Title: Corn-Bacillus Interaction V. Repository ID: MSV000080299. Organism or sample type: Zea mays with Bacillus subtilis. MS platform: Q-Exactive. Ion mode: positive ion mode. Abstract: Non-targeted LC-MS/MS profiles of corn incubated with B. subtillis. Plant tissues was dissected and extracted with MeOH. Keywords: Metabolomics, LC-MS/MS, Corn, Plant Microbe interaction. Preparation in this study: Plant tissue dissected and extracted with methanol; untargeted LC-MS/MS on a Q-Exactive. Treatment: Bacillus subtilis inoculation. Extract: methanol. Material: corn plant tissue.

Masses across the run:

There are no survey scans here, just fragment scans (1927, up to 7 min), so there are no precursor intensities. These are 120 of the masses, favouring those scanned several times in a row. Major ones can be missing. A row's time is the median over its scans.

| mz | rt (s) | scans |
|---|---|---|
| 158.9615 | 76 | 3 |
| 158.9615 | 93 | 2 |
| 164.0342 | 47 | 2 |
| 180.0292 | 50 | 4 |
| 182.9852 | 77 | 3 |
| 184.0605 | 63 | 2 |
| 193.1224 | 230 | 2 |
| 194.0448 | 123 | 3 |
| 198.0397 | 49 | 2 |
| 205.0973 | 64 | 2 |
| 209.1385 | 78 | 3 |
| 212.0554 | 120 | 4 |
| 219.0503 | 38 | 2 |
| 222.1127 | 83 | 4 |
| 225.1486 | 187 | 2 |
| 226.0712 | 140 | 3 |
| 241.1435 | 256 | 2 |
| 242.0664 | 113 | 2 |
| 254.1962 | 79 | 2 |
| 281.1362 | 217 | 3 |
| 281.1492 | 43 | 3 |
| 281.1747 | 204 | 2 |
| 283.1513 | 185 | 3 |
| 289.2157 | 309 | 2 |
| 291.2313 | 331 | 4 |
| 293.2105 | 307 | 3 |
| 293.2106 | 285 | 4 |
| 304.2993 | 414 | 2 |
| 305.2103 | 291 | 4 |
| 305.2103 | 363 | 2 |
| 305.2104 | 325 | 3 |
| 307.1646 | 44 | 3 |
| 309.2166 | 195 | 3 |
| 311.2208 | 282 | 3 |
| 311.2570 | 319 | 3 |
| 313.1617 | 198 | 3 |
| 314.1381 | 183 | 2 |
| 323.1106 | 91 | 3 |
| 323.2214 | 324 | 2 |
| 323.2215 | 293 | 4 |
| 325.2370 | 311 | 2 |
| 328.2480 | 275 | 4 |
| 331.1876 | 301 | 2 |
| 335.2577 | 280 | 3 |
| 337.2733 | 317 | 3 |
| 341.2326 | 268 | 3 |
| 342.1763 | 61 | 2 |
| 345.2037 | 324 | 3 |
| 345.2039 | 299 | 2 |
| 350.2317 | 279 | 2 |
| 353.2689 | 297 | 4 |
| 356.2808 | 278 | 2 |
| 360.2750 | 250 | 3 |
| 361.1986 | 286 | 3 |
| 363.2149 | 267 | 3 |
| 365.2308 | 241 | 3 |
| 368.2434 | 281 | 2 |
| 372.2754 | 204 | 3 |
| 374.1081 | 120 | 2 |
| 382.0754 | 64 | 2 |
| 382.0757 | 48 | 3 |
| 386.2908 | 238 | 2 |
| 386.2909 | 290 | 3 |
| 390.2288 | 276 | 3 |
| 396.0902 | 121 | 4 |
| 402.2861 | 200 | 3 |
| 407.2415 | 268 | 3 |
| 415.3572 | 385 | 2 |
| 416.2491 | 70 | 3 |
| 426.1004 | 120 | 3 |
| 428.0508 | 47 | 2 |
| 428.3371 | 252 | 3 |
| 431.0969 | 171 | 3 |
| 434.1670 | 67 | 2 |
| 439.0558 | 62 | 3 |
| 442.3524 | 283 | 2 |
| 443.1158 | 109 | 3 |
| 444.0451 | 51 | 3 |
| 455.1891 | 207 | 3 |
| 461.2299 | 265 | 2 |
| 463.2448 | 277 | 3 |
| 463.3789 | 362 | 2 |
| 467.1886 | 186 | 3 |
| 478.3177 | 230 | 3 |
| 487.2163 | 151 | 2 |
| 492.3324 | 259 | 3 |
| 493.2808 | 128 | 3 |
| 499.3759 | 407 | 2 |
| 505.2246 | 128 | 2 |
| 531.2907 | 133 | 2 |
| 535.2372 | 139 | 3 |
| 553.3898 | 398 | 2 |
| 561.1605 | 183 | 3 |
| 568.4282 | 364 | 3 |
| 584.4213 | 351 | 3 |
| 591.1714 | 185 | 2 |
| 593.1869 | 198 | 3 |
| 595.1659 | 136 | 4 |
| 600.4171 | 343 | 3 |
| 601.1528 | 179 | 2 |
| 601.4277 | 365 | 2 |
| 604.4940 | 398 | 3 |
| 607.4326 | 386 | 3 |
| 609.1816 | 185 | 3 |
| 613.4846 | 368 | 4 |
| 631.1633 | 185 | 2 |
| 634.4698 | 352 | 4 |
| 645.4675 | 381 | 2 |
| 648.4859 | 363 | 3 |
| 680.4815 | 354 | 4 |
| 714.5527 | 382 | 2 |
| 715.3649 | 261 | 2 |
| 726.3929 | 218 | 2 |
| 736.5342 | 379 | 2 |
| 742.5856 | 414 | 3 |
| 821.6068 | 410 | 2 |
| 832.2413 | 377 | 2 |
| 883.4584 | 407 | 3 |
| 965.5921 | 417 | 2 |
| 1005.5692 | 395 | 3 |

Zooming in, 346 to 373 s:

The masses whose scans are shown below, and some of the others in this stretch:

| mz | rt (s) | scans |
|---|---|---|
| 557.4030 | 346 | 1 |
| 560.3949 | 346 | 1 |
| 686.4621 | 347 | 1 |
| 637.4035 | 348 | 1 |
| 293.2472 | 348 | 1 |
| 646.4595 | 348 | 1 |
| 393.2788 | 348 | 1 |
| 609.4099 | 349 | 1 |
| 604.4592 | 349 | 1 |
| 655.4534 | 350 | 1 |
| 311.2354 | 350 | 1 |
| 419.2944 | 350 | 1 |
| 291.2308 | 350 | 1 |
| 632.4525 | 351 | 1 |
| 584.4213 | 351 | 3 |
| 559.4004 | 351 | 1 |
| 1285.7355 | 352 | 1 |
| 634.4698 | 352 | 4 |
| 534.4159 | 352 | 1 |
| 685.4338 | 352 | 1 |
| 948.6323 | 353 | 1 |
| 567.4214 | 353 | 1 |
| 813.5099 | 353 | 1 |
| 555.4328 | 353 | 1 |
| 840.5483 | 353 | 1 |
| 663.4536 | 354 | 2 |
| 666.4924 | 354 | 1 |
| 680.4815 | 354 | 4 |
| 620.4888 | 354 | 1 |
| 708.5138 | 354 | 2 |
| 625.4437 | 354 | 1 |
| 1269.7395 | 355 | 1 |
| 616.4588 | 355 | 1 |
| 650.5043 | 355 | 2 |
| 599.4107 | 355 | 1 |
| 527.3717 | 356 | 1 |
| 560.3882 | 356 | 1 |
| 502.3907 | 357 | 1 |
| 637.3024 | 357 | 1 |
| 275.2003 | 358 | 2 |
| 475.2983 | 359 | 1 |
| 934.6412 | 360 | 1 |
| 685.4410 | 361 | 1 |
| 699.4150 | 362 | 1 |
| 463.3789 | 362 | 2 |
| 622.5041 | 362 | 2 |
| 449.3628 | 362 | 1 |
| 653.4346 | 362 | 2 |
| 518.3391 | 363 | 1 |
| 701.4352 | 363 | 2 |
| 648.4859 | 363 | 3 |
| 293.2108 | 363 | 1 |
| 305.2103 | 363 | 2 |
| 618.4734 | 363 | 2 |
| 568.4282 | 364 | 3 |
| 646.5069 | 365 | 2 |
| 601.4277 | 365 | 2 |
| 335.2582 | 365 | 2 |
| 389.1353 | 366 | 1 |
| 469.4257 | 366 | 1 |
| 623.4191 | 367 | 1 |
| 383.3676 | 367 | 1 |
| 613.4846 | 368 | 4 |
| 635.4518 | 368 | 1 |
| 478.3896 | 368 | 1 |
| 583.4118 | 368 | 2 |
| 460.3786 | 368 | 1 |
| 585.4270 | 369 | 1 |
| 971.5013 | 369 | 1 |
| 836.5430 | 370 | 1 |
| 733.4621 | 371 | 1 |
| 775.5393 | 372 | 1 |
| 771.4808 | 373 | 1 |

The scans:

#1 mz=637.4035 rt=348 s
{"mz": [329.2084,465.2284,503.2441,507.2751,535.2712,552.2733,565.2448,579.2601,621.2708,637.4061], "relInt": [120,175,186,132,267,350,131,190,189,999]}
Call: Unassigned.

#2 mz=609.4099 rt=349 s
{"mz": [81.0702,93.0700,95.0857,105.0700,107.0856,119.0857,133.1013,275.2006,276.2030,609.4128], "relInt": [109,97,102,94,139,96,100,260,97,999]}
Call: Likely formula C31H61O9P ([M+H]+, ion C31H62O9P+). Likely class: Glycerophospholipids. A better scan would help confirm this.
Peak assignments: 81.0702 = C6H9+; 93.0700 = C7H9+; 95.0857 = C7H11+; 105.0700 = C8H9+; 107.0856 = C8H11+; 119.0857 = C9H11+; 275.2006 = C18H27O2+; 609.4128 = precursor
Candidates for C31H61O9P [M+H]+, with the chance of each: CCCCCCCCCCCCCCCC(=O)OCC(COP(=O)(O)OC)OC(=O)CCCCCCCCCCO (in silico): 13%; none of these: 87%

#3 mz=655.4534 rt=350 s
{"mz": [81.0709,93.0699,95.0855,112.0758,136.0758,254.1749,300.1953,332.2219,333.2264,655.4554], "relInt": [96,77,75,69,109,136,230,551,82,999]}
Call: Small ions: 136.0758 C8H10NO+, 95.0855 C7H11+, 93.0699 C7H9+. Tentative formulas, best first: C35H63N2O9+ 0.33.

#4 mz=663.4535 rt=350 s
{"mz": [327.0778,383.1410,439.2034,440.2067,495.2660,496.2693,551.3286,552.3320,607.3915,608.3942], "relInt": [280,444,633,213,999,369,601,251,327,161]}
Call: Tris(2,4-di-tert-butylphenyl)phosphate, C42H63O4P, [M+H]+, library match (level 2). SMILES c1(OP(=O)(Oc2ccc(C(C)(C)C)cc2C(C)(C)C)Oc2ccc(C(C)(C)C)cc2C(C)(C)C)ccc(C(C)(C)C)cc1C(C)(C)C.
Peak assignments: 327.0778 = C18H16O4P+; 383.1410 = C22H24O4P+; 439.2034 = C26H32O4P+; 495.2660 = C30H40O4P+; 551.3286 = C34H48O4P+; 607.3915 = C38H56O4P+

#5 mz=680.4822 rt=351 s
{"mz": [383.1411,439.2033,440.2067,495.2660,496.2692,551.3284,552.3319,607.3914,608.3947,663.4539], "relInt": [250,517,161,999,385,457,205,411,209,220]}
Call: Elutes with scan 4, and the two masses fit one molecule, C42H63O4P, as [M+H]+ there and [M+NH4]+ here. [M+NH4]+ of C42H63O4P, probably Tris(2,4-di-tert-butylphenyl)phosphate, CC(C)(C)c1ccc(OP(=O)(Oc2ccc(C(C)(C)C)cc2C(C)(C)C)Oc2ccc(C(C)(C)C)cc2C(C)(C)C)c(C(C)(C)C)c1.
Peak assignments: 383.1411 = C22H24O4P+; 439.2033 = C26H32O4P+; 495.2660 = C30H40O4P+; 551.3284 = C34H48O4P+; 607.3914 = C38H56O4P+; 663.4539 = C42H64O4P+
Candidates for C42H63O4P [M+NH4]+, with the chance of each: Tris(2,4-di-tert-butylphenyl)phosphate, CC(C)(C)c1ccc(OP(=O)(Oc2ccc(C(C)(C)C)cc2C(C)(C)C)Oc2ccc(C(C)(C)C)cc2C(C)(C)C)c(C(C)(C)C)c1: 85%; none of these: 15%

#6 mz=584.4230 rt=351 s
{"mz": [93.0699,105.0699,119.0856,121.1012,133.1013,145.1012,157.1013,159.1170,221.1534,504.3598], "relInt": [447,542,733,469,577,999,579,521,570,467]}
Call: Small ions: 159.1170 C12H15+, 157.1013 C12H13+, 145.1012 C11H13+, 119.0856 C9H11+, 105.0699 C8H9+, 93.0699 C7H9+.

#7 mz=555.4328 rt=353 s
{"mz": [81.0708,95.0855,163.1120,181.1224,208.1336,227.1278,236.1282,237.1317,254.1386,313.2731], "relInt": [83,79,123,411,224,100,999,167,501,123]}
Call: Small ions: 163.1120 C11H15O+, 95.0855 C7H11+, 81.0708 C6H9+.

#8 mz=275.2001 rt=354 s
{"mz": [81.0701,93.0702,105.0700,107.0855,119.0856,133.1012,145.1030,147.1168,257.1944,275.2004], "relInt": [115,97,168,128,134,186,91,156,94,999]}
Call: Small ions: 147.1168 C11H15+, 119.0856 C9H11+, 107.0855 C8H11+, 105.0700 C8H9+, 93.0702 C7H9+, 81.0701 C6H9+. Tentative formulas, best first: C18H27O2+ 0.28.

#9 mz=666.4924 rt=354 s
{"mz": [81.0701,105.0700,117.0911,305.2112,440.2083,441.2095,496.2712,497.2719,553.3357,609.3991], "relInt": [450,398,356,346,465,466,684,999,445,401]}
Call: Ion formula probably C38H68NO8+. A better scan would help confirm this. Some main peaks are unassigned, so the spectrum may be mixed.

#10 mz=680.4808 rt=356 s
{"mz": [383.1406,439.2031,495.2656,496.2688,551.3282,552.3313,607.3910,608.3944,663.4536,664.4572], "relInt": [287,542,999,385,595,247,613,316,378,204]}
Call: Comes out with scan 4, and together they fit one molecule, C42H63O4P, as [M+H]+ there and [M+NH4]+ here. [M+NH4]+ of C42H63O4P, probably Tris(2,4-di-tert-butylphenyl)phosphate, CC(C)(C)c1ccc(OP(=O)(Oc2ccc(C(C)(C)C)cc2C(C)(C)C)Oc2ccc(C(C)(C)C)cc2C(C)(C)C)c(C(C)(C)C)c1. Likely class: Organic phosphoric acids and derivatives.
Peak assignments: 383.1406 = C22H24O4P+; 439.2031 = C26H32O4P+; 495.2656 = C30H40O4P+; 551.3282 = C34H48O4P+; 607.3910 = C38H56O4P+; 663.4536 = C42H64O4P+
Candidates for C42H63O4P [M+NH4]+, with the chance of each: Tris(2,4-di-tert-butylphenyl)phosphate, CC(C)(C)c1ccc(OP(=O)(Oc2ccc(C(C)(C)C)cc2C(C)(C)C)Oc2ccc(C(C)(C)C)cc2C(C)(C)C)c(C(C)(C)C)c1: 86%; none of these: 14%

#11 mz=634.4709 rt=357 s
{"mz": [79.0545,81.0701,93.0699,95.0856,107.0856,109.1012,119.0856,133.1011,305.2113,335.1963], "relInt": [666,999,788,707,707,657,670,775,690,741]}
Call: Small ions: 119.0856 C9H11+, 109.1012 C8H13+, 107.0856 C8H11+, 95.0856 C7H11+, 93.0699 C7H9+, 81.0701 C6H9+, 79.0545 C6H7+. Tentative formulas, best first: C34H68NO7S+ 0.42; C37H64NO7+ 0.20.

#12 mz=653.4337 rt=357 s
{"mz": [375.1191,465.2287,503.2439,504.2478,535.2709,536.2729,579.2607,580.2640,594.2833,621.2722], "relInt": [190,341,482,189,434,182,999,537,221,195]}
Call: Unassigned.

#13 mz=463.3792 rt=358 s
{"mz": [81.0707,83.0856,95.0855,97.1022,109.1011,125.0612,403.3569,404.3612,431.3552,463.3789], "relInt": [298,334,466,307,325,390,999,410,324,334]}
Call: Ion formula probably C29H51O4+.

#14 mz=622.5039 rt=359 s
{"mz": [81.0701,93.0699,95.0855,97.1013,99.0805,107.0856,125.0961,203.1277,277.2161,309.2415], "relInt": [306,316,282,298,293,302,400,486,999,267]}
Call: Ion formula probably C37H68NO6+.
Peak assignments: 81.0701 = C6H9+; 93.0699 = C7H9+; 95.0855 = C7H11+; 97.1013 = C7H13+; 99.0805 = C6H11O+; 107.0856 = C8H11+; 125.0961 = C8H13O+; 203.1277 = C10H19O4+; 277.2161 = C18H29O2+; 309.2415 = C19H33O3+

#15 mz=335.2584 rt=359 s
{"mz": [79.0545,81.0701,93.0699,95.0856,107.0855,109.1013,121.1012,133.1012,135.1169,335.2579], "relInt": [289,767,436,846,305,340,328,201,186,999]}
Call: Tentatively the lipid MG 18:3 (C21H36O4, [M+H-H2O]+).
Peak assignments: 79.0545 = C6H7+; 81.0701 = C6H9+; 93.0699 = C7H9+; 95.0856 = C7H11+; 107.0855 = C8H11+; 109.1013 = C8H13+; 135.1169 = C10H15+; 335.2579 = precursor

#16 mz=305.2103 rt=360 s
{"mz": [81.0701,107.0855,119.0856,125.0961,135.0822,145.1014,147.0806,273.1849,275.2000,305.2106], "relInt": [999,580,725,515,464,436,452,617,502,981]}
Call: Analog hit: FA 18:3;O2 | [M+H-H2O]+ | delta +12.0000 | +C. Ion formula C19H29O3+. The formula is firmer than the structure.
Peak assignments: 81.0701 = C6H9+; 107.0855 = C8H11+; 119.0856 = C9H11+; 125.0961 = C8H13O+; 145.1014 = C11H13+; 147.0806 = C10H11O+; 275.2000 = C18H27O2+; 305.2106 = precursor

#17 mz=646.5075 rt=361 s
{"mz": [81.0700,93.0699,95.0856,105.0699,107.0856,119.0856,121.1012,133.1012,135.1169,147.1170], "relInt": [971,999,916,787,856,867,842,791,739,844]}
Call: Small ions: 147.1170 C11H15+, 135.1169 C10H15+, 119.0856 C9H11+, 107.0856 C8H11+, 105.0699 C8H9+, 95.0856 C7H11+, 93.0699 C7H9+, 81.0700 C6H9+. Tentative formulas, best first: C39H68NO6+ 0.15.

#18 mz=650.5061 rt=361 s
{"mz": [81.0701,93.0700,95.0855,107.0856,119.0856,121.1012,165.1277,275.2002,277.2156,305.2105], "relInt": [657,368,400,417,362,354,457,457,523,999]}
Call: Small ions: 165.1277 C11H17O+, 119.0856 C9H11+, 107.0856 C8H11+, 95.0855 C7H11+, 93.0700 C7H9+, 81.0701 C6H9+.

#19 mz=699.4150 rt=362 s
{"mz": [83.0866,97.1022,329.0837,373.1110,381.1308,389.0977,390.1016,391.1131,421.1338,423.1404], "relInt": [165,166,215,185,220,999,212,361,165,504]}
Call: Unknown.

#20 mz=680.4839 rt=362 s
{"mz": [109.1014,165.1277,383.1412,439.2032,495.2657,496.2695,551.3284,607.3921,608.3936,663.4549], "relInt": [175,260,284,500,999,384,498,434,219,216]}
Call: Appears at about the same time as scan 4, and the two masses fit one molecule, C42H63O4P, as [M+H]+ there and [M+NH4]+ here. [M+NH4]+ of C42H63O4P, probably Tris(2,4-di-tert-butylphenyl)phosphate, CC(C)(C)c1ccc(OP(=O)(Oc2ccc(C(C)(C)C)cc2C(C)(C)C)Oc2ccc(C(C)(C)C)cc2C(C)(C)C)c(C(C)(C)C)c1. Likely class: Organic phosphoric acids and derivatives.
Peak assignments: 109.1014 = C8H13+; 165.1277 = C11H17O+; 383.1412 = C22H24O4P+; 439.2032 = C26H32O4P+; 495.2657 = C30H40O4P+; 551.3284 = C34H48O4P+; 607.3921 = C38H56O4P+; 663.4549 = C42H64O4P+
Candidates for C42H63O4P [M+NH4]+, with the chance of each: Tris(2,4-di-tert-butylphenyl)phosphate, CC(C)(C)c1ccc(OP(=O)(Oc2ccc(C(C)(C)C)cc2C(C)(C)C)Oc2ccc(C(C)(C)C)cc2C(C)(C)C)c(C(C)(C)C)c1: 81%; none of these: 19%

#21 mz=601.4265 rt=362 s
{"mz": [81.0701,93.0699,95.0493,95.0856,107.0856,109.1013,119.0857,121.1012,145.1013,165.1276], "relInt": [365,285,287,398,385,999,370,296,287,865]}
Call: The ion is C40H57O4+.
Peak assignments: 81.0701 = C6H9+; 93.0699 = C7H9+; 95.0493 = C6H7O+; 95.0856 = C7H11+; 107.0856 = C8H11+; 109.1013 = C8H13+; 119.0857 = C9H11+; 145.1013 = C11H13+; 165.1276 = C11H17O+

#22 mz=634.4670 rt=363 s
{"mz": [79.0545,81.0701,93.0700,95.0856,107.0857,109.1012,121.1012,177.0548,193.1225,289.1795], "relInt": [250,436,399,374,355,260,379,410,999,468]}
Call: Tentative formulas, best first: C37H64NO7+ 0.79. If C37H64NO7+: assigned ions: 289.1795 C18H25O3+, 193.1225 C12H17O2+, 177.0548 C10H9O3+, 109.1012 C8H13+, 107.0857 C8H11+, 95.0856 C7H11+, 93.0700 C7H9+, 81.0701 C6H9+, 79.0545 C6H7+.

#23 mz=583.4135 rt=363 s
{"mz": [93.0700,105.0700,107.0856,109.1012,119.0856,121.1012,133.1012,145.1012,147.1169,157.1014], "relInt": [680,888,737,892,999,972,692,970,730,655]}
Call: Ion formula probably C40H55O3+. This ion alone may not settle the call.
Peak assignments: 93.0700 = C7H9+; 105.0700 = C8H9+; 107.0856 = C8H11+; 109.1012 = C8H13+; 119.0856 = C9H11+; 145.1012 = C11H13+; 147.1169 = C11H15+; 157.1014 = C12H13+

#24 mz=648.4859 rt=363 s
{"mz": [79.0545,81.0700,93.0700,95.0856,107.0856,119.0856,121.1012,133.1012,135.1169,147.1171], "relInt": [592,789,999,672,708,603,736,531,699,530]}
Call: Small ions: 147.1171 C11H15+, 135.1169 C10H15+, 119.0856 C9H11+, 107.0856 C8H11+, 95.0856 C7H11+, 93.0700 C7H9+, 81.0700 C6H9+, 79.0545 C6H7+. Tentative formulas, best first: C38H66NO7+ 0.23; C35H70NO7S+ 0.13.

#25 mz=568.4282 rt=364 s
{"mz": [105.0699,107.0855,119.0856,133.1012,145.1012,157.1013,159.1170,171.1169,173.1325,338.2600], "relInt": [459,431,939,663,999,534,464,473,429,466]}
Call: Small ions: 173.1325 C13H17+, 171.1169 C13H15+, 159.1170 C12H15+, 157.1013 C12H13+, 145.1012 C11H13+, 119.0856 C9H11+, 107.0855 C8H11+, 105.0699 C8H9+.

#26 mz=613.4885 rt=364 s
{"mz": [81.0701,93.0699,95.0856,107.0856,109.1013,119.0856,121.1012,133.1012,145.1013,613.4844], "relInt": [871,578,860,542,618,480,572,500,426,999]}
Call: Small ions: 145.1013 C11H13+, 119.0856 C9H11+, 109.1013 C8H13+, 107.0856 C8H11+, 95.0856 C7H11+, 93.0699 C7H9+, 81.0701 C6H9+. Tentative formulas, best first: C33H65N4O6+ 0.13.

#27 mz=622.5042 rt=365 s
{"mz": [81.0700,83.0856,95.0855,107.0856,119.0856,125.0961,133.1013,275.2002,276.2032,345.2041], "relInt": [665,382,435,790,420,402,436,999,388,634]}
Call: Tentative formulas, best first: C37H68NO6+ 0.59. The first would be C37H64O6 as [M+NH4]+. If C37H68NO6+: assigned product ions: 275.2002 C18H27O2+, 125.0961 C8H13O+, 119.0856 C9H11+, 107.0856 C8H11+, 95.0855 C7H11+, 83.0856 C6H11+, 81.0700 C6H9+.

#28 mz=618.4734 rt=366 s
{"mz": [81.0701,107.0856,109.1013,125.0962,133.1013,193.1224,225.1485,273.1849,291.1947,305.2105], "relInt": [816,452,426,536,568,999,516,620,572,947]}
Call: Tentative formulas, best first: C37H64NO6+ 0.72. The first would be C37H60O6 as [M+NH4]+. If C37H64NO6+: assigned ions: 305.2105 C19H29O3+, 291.1947 C18H27O3+, 273.1849 C18H25O2+, 225.1485 C13H21O3+, 193.1224 C12H17O2+, 125.0962 C8H13O+, 109.1013 C8H13+, 107.0856 C8H11+, 81.0701 C6H9+.

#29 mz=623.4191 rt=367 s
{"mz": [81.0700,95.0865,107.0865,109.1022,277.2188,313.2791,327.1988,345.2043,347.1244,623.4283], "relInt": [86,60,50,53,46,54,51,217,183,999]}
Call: Small ions: 95.0865 C7H11+, 81.0700 C6H9+.

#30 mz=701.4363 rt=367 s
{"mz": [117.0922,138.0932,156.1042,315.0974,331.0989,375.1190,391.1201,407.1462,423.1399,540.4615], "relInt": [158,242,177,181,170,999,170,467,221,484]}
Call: Unassigned.

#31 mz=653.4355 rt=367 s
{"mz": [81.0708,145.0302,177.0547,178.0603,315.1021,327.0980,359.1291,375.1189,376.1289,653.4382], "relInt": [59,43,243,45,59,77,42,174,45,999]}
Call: Small ions: 81.0708 C6H9+.

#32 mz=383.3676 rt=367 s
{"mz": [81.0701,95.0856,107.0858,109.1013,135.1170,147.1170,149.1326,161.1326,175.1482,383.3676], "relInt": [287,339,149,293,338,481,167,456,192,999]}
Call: The ion is C28H47+. Likely class: Steroids and steroid derivatives.
Peak assignments: 81.0701 = C6H9+; 95.0856 = C7H11+; 107.0858 = C8H11+; 109.1013 = C8H13+; 135.1170 = C10H15+; 147.1170 = C11H15+; 149.1326 = C11H17+; 161.1326 = C12H17+; 175.1482 = C13H19+; 383.3676 = precursor
Candidates, with the chance of each: Campesterol, CC(C)C(C)CCC(C)C1CCC2C3CC=C4CC(O)CCC4(C)C3CCC12C as [M+H-H2O]+: 26%; 6alpha-hydroxycampestanol, CC(C)C(C)CCC(C)C1CCC2C3CC(O)C4CC(O)CCC4(C)C3CCC12C as [M+H-2H2O]+: 4%; none of these: 70%

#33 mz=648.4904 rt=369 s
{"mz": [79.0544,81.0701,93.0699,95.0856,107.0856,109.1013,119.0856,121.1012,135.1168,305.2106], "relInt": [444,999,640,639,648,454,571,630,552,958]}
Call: Small ions: 135.1168 C10H15+, 119.0856 C9H11+, 109.1013 C8H13+, 107.0856 C8H11+, 95.0856 C7H11+, 93.0699 C7H9+, 81.0701 C6H9+, 79.0544 C6H7+.

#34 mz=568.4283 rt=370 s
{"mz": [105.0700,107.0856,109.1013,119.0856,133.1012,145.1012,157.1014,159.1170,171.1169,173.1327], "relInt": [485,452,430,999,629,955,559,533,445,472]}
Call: Small ions: 173.1327 C13H17+, 171.1169 C13H15+, 159.1170 C12H15+, 157.1014 C12H13+, 145.1012 C11H13+, 119.0856 C9H11+, 109.1013 C8H13+, 107.0856 C8H11+, 105.0700 C8H9+. Tentative formulas, best first: C36H59NO2P+ 0.08.

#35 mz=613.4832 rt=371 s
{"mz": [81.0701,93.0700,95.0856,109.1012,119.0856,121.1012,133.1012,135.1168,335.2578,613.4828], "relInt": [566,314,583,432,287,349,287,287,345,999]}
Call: Likely formula C39H64O5 ([M+H]+, ion C39H65O5+). Likely class: Glycerolipids.
Peak assignments: 81.0701 = C6H9+; 93.0700 = C7H9+; 95.0856 = C7H11+; 109.1012 = C8H13+; 119.0856 = C9H11+; 135.1168 = C10H15+; 335.2578 = C21H35O3+; 613.4828 = precursor

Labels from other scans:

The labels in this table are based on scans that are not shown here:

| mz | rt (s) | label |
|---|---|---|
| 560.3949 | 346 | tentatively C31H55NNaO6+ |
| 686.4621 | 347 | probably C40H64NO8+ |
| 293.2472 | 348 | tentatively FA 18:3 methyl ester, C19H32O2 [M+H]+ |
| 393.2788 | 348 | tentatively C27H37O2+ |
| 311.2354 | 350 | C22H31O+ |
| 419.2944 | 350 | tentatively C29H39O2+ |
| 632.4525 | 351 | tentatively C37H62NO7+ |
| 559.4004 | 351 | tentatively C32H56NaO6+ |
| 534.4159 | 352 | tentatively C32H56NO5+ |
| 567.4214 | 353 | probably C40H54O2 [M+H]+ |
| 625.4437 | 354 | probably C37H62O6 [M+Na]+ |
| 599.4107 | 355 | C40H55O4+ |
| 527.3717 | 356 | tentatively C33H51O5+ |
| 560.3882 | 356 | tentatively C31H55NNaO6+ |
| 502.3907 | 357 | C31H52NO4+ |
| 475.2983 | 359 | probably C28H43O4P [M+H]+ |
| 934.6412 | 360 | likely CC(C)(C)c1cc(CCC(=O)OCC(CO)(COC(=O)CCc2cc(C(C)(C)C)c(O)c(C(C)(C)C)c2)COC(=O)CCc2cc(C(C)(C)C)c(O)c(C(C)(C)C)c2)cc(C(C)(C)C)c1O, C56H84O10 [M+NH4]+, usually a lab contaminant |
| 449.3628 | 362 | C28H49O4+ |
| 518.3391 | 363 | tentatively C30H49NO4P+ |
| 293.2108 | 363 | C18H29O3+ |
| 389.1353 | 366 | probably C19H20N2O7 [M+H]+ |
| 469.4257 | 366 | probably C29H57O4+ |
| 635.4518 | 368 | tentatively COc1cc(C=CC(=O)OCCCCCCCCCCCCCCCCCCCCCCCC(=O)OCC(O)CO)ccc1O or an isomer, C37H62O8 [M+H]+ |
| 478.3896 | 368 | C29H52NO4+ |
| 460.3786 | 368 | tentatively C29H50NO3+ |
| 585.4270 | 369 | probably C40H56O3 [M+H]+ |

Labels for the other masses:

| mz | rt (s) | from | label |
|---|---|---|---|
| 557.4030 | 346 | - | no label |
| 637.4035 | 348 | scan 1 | no label |
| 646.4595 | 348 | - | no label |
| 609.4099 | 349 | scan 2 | probably C31H61O9P [M+H]+ |
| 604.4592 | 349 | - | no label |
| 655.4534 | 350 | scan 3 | no label |
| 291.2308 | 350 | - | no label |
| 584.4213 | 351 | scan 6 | no label |
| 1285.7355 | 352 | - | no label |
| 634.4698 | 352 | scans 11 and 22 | no label |
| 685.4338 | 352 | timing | probably [M+Na]+ of the molecule that gives 663.4536 (putatively Tris(2,4-di-tert-butylphenyl)phosphate), usually a lab contaminant |
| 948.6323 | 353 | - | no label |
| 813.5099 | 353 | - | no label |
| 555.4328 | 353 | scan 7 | no label |
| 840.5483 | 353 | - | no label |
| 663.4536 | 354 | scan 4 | putatively Tris(2,4-di-tert-butylphenyl)phosphate, C42H63O4P [M+H]+, usually a lab contaminant |
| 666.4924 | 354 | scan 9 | tentatively C38H68NO8+ (the spectrum may be mixed) |
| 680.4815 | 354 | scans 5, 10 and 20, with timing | probably [M+NH4]+ of the molecule that gives 663.4536 (putatively Tris(2,4-di-tert-butylphenyl)phosphate), usually a lab contaminant |
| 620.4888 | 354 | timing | probably [M+NH4]+ of the molecule that gives 625.4437 (C37H62O6) |
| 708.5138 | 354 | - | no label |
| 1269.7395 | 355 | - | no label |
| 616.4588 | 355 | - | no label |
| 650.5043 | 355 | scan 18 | no label |
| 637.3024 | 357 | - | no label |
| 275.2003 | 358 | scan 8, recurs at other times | no label (perhaps background, or a peak's tail) |
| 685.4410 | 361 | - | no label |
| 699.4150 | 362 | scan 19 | no label |
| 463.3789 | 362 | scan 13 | tentatively C29H51O4+ |
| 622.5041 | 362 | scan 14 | tentatively C37H68NO6+ |
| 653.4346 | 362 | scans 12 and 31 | no label |
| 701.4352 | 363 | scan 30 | no label |
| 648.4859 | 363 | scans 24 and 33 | no label |
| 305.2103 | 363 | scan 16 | C19H29O3+ |
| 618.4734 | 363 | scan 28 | no label |
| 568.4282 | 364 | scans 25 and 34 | no label |
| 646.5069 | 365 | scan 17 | no label |
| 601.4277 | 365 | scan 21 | C40H57O4+ |
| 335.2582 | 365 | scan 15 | tentatively MG 18:3, C21H36O4 [M+H-H2O]+ |
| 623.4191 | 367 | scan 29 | no label |
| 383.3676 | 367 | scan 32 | C28H47+ |
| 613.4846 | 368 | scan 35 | probably C39H64O5 [M+H]+ |
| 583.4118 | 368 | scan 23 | tentatively C40H55O3+ |
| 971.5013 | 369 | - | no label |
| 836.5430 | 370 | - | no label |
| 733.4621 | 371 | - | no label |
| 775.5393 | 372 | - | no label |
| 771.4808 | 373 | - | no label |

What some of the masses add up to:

- At 354 s, 3 masses probably come from one molecule, putatively Tris(2,4-di-tert-butylphenyl)phosphate (C42H63O4P), usually a lab contaminant: 663.4536 [M+H]+, 685.4338 [M+Na]+ and 680.4815 [M+NH4]+.
- At 354 s, 2 masses probably come from one molecule, C37H62O6: 625.4437 [M+Na]+ and 620.4888 [M+NH4]+.